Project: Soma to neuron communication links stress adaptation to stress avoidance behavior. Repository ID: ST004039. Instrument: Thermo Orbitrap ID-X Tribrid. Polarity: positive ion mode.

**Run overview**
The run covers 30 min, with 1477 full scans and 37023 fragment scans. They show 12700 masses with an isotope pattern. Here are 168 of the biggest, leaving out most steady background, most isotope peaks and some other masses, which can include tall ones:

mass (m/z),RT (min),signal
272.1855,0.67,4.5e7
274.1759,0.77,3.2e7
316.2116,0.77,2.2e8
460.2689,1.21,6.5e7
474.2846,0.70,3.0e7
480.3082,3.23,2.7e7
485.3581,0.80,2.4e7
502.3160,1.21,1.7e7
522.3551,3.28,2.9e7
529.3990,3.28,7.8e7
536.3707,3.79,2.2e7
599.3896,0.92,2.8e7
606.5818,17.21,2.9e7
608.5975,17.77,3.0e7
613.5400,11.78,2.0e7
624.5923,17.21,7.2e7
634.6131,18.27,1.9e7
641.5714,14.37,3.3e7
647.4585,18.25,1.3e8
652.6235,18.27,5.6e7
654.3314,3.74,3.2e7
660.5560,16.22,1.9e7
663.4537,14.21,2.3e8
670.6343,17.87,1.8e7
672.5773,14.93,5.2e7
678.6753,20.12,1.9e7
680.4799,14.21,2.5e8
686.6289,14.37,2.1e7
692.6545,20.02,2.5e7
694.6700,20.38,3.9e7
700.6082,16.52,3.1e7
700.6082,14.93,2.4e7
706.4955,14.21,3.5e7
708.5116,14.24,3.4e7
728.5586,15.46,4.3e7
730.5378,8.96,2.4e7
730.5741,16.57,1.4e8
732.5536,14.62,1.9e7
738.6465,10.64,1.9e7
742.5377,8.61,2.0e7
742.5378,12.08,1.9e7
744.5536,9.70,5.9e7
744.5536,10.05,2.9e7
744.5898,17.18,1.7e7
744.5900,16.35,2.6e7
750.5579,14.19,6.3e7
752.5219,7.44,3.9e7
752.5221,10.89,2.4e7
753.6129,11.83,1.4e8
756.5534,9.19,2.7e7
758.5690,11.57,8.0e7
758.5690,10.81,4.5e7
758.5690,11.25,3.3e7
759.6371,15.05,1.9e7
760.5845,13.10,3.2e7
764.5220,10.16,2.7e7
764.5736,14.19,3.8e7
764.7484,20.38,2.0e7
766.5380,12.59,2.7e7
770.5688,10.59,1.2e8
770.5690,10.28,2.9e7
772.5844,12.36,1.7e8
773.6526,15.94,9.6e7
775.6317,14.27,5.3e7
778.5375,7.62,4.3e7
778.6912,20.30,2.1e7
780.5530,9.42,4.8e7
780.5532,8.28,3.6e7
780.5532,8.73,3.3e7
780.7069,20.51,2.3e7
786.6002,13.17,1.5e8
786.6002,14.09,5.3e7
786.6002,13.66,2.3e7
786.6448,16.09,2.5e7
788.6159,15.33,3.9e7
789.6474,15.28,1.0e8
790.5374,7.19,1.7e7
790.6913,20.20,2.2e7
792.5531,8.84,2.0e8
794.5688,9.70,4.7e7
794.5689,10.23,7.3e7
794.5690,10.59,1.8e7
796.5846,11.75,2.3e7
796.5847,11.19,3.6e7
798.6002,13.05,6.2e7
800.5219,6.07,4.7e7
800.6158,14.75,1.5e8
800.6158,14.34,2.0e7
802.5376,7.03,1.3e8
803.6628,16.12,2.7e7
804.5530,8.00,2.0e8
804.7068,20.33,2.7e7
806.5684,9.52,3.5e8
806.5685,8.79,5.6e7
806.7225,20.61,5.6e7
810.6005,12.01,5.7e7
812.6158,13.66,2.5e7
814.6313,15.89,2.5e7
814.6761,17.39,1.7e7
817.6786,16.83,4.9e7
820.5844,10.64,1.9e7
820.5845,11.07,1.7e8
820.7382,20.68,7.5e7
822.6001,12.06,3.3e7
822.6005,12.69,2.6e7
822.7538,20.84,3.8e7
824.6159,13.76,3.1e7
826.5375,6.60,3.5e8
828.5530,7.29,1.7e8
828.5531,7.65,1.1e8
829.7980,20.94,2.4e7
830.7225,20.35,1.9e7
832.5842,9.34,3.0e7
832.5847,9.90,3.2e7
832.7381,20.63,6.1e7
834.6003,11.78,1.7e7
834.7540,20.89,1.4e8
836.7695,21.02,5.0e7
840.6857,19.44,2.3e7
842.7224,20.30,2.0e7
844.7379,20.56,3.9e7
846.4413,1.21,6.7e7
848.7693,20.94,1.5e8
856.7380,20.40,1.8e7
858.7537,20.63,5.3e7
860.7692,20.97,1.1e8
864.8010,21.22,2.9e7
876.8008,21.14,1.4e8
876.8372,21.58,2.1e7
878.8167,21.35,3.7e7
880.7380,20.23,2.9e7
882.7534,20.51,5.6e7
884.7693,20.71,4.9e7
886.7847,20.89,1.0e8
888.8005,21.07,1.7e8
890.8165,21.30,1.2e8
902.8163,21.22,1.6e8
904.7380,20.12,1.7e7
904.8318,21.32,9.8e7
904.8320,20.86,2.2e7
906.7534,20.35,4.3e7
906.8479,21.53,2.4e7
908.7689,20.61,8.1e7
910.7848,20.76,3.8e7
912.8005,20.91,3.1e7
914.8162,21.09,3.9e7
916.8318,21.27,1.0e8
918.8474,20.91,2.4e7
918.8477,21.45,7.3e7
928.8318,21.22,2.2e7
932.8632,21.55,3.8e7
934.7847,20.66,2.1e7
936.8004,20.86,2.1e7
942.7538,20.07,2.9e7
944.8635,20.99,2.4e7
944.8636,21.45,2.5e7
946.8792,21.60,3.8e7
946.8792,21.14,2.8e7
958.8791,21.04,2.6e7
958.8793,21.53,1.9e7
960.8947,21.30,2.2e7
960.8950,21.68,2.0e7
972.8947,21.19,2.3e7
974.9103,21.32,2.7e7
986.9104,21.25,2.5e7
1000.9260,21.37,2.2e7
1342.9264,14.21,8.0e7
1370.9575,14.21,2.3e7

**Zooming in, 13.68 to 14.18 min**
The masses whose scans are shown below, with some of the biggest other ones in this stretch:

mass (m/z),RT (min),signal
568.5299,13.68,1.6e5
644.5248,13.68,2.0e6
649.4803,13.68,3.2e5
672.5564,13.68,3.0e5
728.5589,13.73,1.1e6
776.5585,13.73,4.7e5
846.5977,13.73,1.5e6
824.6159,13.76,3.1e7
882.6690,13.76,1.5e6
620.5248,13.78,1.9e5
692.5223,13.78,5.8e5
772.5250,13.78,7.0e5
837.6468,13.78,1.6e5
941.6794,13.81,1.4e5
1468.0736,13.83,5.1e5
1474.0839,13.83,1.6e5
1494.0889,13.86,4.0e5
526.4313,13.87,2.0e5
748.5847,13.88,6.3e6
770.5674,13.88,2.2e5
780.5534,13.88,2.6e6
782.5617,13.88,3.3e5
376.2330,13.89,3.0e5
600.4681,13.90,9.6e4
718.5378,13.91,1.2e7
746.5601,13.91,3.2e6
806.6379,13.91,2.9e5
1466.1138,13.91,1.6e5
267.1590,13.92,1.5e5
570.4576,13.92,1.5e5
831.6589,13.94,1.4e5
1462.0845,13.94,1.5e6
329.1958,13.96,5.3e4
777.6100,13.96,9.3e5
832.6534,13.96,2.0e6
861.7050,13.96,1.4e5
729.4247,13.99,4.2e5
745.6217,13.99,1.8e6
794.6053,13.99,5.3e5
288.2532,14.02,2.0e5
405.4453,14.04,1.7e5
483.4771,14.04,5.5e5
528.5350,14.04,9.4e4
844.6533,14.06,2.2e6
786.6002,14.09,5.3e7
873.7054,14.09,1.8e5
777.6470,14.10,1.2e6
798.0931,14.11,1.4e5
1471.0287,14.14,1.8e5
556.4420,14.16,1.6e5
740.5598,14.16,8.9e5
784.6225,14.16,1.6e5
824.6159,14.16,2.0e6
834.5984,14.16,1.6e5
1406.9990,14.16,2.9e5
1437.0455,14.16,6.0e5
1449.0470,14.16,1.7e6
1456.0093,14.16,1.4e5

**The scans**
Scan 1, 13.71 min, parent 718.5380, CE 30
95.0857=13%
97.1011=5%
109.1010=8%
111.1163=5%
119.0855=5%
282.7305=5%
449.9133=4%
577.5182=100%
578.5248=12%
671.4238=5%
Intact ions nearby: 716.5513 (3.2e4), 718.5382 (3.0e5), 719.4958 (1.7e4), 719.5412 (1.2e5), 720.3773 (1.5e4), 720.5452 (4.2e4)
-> Lipid: PE 34:1 (C39H76NO8P, [M+H]+).
Assigned peaks: 95.0857 C7H11+ | 97.1011 C7H13+ | 109.1010 C8H13+ | 111.1163 C8H15+ | 119.0855 C9H11+ | 577.5182 C37H69O4+ | 578.5248 C33H73NO4P+

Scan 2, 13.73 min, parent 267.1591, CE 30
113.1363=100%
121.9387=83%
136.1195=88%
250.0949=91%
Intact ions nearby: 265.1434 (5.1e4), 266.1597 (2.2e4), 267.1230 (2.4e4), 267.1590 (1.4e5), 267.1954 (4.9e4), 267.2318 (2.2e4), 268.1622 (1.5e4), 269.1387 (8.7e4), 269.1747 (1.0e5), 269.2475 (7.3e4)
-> Best ion formula, uncertain: C15H23O4+. A better scan would help confirm this. Much of the strong signal is not assigned to this ion.

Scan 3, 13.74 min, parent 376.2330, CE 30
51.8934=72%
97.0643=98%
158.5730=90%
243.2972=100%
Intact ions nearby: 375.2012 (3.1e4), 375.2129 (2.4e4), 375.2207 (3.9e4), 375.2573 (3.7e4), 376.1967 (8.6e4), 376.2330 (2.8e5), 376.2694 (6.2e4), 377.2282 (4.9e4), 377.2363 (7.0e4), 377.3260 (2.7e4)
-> Best ion formula, uncertain: C18H34NO7+. A better scan would help confirm this. Much of the strong signal is not assigned to this ion.

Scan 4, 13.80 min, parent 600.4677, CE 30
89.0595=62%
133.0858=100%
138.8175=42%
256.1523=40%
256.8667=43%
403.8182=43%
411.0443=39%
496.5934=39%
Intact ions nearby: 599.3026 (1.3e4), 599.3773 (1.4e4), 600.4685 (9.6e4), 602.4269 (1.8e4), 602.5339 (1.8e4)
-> Tentatively Polidocanol, CCCCCCCCCCCCOCCOCCOCCOCCOCCOCCOCCOCCOCCO or a related isomer (C30H62O10, [M+NH4]+). Much of the strong signal is not assigned to this ion.

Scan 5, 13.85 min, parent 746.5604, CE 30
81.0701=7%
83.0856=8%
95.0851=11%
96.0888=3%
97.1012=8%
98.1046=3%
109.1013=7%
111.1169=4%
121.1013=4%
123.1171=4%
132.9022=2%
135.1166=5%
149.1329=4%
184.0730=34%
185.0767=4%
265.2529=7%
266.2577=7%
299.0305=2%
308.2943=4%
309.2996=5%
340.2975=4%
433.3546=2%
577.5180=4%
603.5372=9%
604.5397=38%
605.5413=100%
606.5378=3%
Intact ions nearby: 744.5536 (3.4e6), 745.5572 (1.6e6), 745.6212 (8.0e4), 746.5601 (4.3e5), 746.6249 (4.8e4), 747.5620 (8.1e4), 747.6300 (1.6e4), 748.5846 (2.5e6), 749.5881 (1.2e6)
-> Mass differences fit C2H8NO4P to 605.5413. Low-mass fragments fit 109.1013 C8H13+, 97.1012 C7H13+, 95.0851 C7H11+, 83.0856 C6H11+, 81.0701 C6H9+.

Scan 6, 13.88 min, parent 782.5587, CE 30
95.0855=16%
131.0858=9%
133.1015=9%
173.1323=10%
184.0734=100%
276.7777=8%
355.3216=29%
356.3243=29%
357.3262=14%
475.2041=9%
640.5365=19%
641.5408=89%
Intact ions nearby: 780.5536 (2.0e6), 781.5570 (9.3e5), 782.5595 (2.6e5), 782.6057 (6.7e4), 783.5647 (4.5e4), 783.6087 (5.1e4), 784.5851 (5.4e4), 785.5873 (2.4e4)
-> Low-mass fragments fit 173.1323 C13H17+, 95.0855 C7H11+.

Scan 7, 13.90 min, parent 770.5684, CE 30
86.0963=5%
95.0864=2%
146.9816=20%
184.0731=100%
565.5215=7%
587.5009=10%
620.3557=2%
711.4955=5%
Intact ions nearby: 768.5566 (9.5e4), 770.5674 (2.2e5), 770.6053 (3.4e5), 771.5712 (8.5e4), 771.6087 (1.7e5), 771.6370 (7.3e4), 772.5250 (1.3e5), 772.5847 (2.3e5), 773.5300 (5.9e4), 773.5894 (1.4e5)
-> Ion C43H81NO8P+, likely [M+H]+ of C43H80NO8P; structure open. A better scan would help confirm this. Confidence 0.90. The spectrum may be mixed.
Assigned peaks: 86.0963 C5H12N+ | 184.0731 C5H15NO4P+ | 587.5009 C38H67O4+ | 711.4955 C40H72O8P+ (C3H9N lost)

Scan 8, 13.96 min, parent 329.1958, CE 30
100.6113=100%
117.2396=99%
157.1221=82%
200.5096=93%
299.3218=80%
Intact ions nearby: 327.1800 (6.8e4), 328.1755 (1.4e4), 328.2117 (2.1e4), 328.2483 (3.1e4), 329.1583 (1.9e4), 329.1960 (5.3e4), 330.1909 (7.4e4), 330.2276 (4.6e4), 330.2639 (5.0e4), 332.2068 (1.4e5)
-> Best ion formula, uncertain: C17H29O6+. Another ion of the same compound would help confirm this. Much of the strong signal is not assigned to this ion.

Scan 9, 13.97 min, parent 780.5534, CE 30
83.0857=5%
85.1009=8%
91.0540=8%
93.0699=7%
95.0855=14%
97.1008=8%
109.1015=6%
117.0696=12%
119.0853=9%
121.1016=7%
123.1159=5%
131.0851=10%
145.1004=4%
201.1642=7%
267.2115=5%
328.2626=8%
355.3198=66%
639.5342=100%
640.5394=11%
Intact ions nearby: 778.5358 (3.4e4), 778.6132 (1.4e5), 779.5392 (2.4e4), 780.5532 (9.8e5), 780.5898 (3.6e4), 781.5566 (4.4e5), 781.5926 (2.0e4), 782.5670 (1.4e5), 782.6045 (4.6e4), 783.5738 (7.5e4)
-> Fragments are those of a phosphatidylethanolamine. Mass fits PE 39:5, C44H78NO8P, as [M+H]+.
Assigned peaks: 83.0857 C6H11+ | 85.1009 C6H13+ | 91.0540 C7H7+ | 93.0699 C7H9+ | 95.0855 C7H11+ | 97.1008 C7H13+ | 109.1015 C8H13+ | 117.0696 C9H9+ | 119.0853 C9H11+ | 121.1016 C9H13+ | 123.1159 C9H15+ | 131.0851 C10H11+ | 145.1004 C11H13+ | 201.1642 C15H21+ | 328.2626 C22H34NO+ | 355.3198 C22H43O3+ | 639.5342 C42H71O4+

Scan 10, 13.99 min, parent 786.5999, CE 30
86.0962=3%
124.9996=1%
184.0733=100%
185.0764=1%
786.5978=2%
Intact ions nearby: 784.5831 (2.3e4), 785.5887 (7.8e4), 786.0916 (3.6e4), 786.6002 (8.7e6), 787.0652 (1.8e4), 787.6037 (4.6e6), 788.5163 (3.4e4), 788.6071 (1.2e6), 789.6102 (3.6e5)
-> Ion formula C44H85NO8P+; adduct and structure open. Confidence 1.00.
Assigned peaks: 184.0733 C5H15NO4P+ | 786.5978 precursor

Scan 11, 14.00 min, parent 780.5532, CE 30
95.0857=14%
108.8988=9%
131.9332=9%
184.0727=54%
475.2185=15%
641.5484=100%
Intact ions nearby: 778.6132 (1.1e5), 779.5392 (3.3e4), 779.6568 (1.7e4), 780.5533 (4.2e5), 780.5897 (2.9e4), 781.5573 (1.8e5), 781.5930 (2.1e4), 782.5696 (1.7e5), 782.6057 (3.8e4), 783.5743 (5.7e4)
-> Level 3: PC 36:5 | C44H78NO8P | [M+H]+. Sum composition; the individual chains are not resolved.
Assigned peaks: 95.0857 C7H11+ | 184.0727 C5H15NO4P+ | 641.5484 C42H73O4+

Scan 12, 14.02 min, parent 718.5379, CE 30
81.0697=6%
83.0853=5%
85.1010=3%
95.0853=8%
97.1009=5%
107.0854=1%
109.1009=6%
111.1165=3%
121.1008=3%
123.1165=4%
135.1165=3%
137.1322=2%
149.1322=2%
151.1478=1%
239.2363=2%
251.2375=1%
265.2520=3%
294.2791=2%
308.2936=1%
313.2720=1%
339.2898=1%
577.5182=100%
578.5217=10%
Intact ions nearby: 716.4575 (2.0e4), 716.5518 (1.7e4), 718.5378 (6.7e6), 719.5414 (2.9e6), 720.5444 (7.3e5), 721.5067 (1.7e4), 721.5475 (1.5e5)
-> Lipid: PE 34:1 (C39H76NO8P, [M+H]+). Sum composition; the individual chains are not resolved.
Assigned peaks: 81.0697 C6H9+ | 83.0853 C6H11+ | 95.0853 C7H11+ | 97.1009 C7H13+ | 109.1009 C8H13+ | 577.5182 C37H69O4+

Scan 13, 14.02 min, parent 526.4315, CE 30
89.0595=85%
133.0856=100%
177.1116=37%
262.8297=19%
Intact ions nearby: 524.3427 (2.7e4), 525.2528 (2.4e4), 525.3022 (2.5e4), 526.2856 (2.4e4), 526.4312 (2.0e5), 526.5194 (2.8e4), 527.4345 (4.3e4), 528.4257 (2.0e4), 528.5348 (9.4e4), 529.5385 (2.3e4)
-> Ion C27H60NO8+, likely [M+NH4]+ of C27H56O8; structure open. Confidence 0.95.
Structure candidates for C27H56O8 [M+NH4]+, most likely first: CCCCCCCCCCCCCOCCOCCOCCOCCOCCOCCOCCO 0.19 | CCCCCCCCCCCC(C)OCCOCCOCCOCCOCCOCCOCCO (in silico) 0.10 | something else 0.71

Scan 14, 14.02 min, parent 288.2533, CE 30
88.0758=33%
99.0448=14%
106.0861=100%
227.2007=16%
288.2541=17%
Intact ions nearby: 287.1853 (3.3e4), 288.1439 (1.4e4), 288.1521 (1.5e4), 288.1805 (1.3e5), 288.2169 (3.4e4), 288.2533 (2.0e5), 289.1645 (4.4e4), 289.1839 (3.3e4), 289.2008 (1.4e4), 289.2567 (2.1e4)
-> [M+H]+ of C16H33NO3: Lauryl diethanolamide, CCCCCCCCCCCC(=O)N(CCO)CCO, or an isomer much like it. Confidence 0.99.
Structure candidates for C16H33NO3 [M+H]+, most likely first: Lauryl diethanolamide, CCCCCCCCCCCC(=O)N(CCO)CCO 0.16 | something else 0.84
Assigned peaks: 88.0758 C4H10NO+ | 99.0448 C5H7O2+ | 106.0861 C4H12NO2+ | 227.2007 C14H27O2+ (C2H7NO lost) | 288.2541 precursor

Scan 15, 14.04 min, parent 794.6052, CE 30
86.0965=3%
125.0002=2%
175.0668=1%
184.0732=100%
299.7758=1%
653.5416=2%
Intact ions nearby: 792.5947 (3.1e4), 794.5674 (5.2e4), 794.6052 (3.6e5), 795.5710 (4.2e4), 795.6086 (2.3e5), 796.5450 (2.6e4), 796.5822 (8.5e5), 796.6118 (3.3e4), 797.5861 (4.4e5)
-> Level 3: PC O-38:5 | C46H84NO7P | [M+H]+. Only the total of carbons and double bonds is known.
Assigned peaks: 184.0732 C5H15NO4P+

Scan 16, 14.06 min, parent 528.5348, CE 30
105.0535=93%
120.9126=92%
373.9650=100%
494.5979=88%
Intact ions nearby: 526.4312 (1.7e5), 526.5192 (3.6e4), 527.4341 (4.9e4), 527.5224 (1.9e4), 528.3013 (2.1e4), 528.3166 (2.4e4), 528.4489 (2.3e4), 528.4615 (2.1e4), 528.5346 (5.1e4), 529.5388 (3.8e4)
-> Reads as inorganic or metal-containing ion. Confidence 0.65. The spectrum may be mixed.

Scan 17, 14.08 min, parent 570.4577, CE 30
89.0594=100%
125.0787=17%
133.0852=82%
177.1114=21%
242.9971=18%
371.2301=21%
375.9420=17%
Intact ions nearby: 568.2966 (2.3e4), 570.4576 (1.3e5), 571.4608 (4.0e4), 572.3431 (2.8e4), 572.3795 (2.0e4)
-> Ion C29H64NO9+, likely [M+NH4]+ of C29H60O9; structure open. Confidence 0.93.
Structure candidates for C29H60O9 [M+NH4]+, most likely first: CCCCCCCCCCCC(C)OCCOCCOCCOCCOCCOCCOCCOCCO 0.26 | CCCCCCCCCCCCCOCCOCCOCCOCCOCCOCCOCCOCCO 0.14 | CCCCCCCCCCC(CC)OCCOCCOCCOCCOCCOCCOCCOCCO (in silico) 0.04 | CCCCCCC(CCCCCC)OCCOCCOCCOCCOCCOCCOCCOCCO (in silico) 0.03 | something else 0.53
Assigned peaks: 89.0594 C4H9O2+ | 133.0852 C6H13O3+ | 177.1114 C8H17O4+

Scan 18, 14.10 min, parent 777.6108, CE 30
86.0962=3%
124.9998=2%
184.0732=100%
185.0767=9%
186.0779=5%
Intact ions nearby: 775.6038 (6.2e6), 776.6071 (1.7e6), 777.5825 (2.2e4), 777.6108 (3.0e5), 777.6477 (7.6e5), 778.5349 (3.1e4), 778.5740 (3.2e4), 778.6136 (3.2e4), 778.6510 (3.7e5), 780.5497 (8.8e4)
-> Ion formula C42H86N2O8P+; adduct and structure open. Another ion of the same compound would help confirm this. Confidence 0.94.
Assigned peaks: 184.0732 C5H15NO4P+

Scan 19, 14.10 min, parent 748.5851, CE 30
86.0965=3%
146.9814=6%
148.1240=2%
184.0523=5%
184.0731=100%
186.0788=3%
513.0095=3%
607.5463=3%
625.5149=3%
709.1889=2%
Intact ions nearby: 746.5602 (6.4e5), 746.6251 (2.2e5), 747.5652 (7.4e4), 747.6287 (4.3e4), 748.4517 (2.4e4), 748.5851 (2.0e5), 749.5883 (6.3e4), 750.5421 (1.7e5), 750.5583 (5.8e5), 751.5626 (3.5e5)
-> Ion C41H83NO8P+, likely [M+H]+ of C41H82NO8P; structure open. Confidence 0.95.
Assigned peaks: 184.0731 C5H15NO4P+

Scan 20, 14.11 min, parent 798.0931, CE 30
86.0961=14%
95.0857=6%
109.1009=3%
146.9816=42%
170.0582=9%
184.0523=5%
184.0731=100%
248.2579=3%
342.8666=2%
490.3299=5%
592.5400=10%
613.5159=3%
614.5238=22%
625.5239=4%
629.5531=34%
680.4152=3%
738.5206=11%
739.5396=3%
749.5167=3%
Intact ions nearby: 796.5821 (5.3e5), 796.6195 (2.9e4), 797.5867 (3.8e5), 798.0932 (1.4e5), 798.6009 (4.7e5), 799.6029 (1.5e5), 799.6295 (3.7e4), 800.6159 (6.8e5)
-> Low-mass fragments fit 95.0857 C7H11+, 86.0961 C5H12N+. The spectrum may be mixed.

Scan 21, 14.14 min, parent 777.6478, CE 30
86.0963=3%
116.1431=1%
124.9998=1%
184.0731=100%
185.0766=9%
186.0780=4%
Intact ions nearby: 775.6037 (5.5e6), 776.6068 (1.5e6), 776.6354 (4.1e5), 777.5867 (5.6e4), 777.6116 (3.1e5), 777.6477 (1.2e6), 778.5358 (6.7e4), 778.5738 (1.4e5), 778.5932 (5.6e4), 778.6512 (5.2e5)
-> Probably PC O-35:1, C43H86NO7P, as [M+NH4]+. Confidence 0.72.
Assigned peaks: 184.0731 C5H15NO4P+

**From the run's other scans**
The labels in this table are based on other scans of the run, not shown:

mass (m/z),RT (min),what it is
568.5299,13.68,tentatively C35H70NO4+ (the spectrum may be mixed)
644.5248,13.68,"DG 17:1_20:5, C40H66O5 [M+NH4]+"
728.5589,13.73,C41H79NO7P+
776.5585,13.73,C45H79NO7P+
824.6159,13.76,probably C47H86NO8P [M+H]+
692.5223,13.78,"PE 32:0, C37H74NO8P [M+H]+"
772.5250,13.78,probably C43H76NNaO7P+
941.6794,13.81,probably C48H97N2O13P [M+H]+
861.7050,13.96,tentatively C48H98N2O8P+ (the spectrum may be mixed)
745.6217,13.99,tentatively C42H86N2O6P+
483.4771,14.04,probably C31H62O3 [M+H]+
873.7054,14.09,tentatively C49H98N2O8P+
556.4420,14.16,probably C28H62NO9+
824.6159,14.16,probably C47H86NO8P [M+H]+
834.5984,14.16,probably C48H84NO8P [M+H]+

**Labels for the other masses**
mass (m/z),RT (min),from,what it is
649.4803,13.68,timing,probably [M+Na]+ of the molecule that gives 644.5248 (DG 17:1_20:5)
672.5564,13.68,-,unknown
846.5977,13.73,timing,probably [M+Na]+ of the molecule that gives 824.6159 (C47H86NO8P)
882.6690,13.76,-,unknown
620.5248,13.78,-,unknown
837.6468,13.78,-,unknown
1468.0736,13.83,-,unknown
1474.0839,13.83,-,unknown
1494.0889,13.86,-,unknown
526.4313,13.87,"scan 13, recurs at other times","probably C27H56O8 [M+NH4]+ (perhaps background, or a peak's tail)"
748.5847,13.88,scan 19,probably C41H82NO8P [M+H]+
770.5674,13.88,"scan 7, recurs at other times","probably C43H80NO8P [M+H]+ (the spectrum may be mixed) (perhaps background, or a peak's tail)"
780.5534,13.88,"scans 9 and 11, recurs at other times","PE 39:5, C44H78NO8P [M+H]+ (perhaps background, or a peak's tail)"
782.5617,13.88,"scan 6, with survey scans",probably an isotope peak of 780.5534
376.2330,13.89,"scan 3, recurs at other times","tentatively C18H34NO7+ (the spectrum may be mixed) (perhaps background, or a peak's tail)"
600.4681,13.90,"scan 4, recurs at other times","tentatively Polidocanol or an isomer, C30H62O10 [M+NH4]+ (the spectrum may be mixed), usually a lab contaminant (perhaps background, or a peak's tail)"
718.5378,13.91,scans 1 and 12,"PE 34:1, C39H76NO8P [M+H]+"
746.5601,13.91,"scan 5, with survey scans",probably an isotope peak of 744.5536
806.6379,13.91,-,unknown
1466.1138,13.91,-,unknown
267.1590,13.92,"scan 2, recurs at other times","tentatively C15H23O4+ (the spectrum may be mixed) (perhaps background, or a peak's tail)"
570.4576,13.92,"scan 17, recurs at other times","probably C29H60O9 [M+NH4]+ (perhaps background, or a peak's tail)"
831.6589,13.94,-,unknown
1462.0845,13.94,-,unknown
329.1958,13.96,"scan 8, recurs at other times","tentatively C17H29O6+ (the spectrum may be mixed) (perhaps background, or a peak's tail)"
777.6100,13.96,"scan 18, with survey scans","probably an isotope peak of 774.6003, and not the ion that its scan alone suggests"
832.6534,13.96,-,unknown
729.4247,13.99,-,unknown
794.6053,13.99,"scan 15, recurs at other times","PC O-38:5, C46H84NO7P [M+H]+ (perhaps background, or a peak's tail)"
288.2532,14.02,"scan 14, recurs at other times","Lauryl diethanolamide or an isomer, C16H33NO3 [M+H]+, usually a lab contaminant (perhaps background, or a peak's tail)"
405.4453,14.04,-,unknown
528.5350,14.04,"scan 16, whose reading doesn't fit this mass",unknown
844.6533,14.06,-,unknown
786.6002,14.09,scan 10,C44H85NO8P+
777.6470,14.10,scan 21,"likely PC O-35:1, C43H86NO7P [M+NH4]+"
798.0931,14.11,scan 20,unknown
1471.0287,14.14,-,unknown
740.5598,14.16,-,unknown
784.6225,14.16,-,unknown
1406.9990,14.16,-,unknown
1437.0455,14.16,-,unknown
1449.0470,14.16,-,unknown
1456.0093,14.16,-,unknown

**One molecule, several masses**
- At 13.68 min, 2 masses probably come from one molecule, DG 17:1_20:5 (C40H66O5): 644.5248 [M+NH4]+ and 649.4803 [M+Na]+.
- At 13.76 min, 2 masses probably come from one molecule, C47H86NO8P: 824.6159 [M+H]+ and 846.5977 [M+Na]+.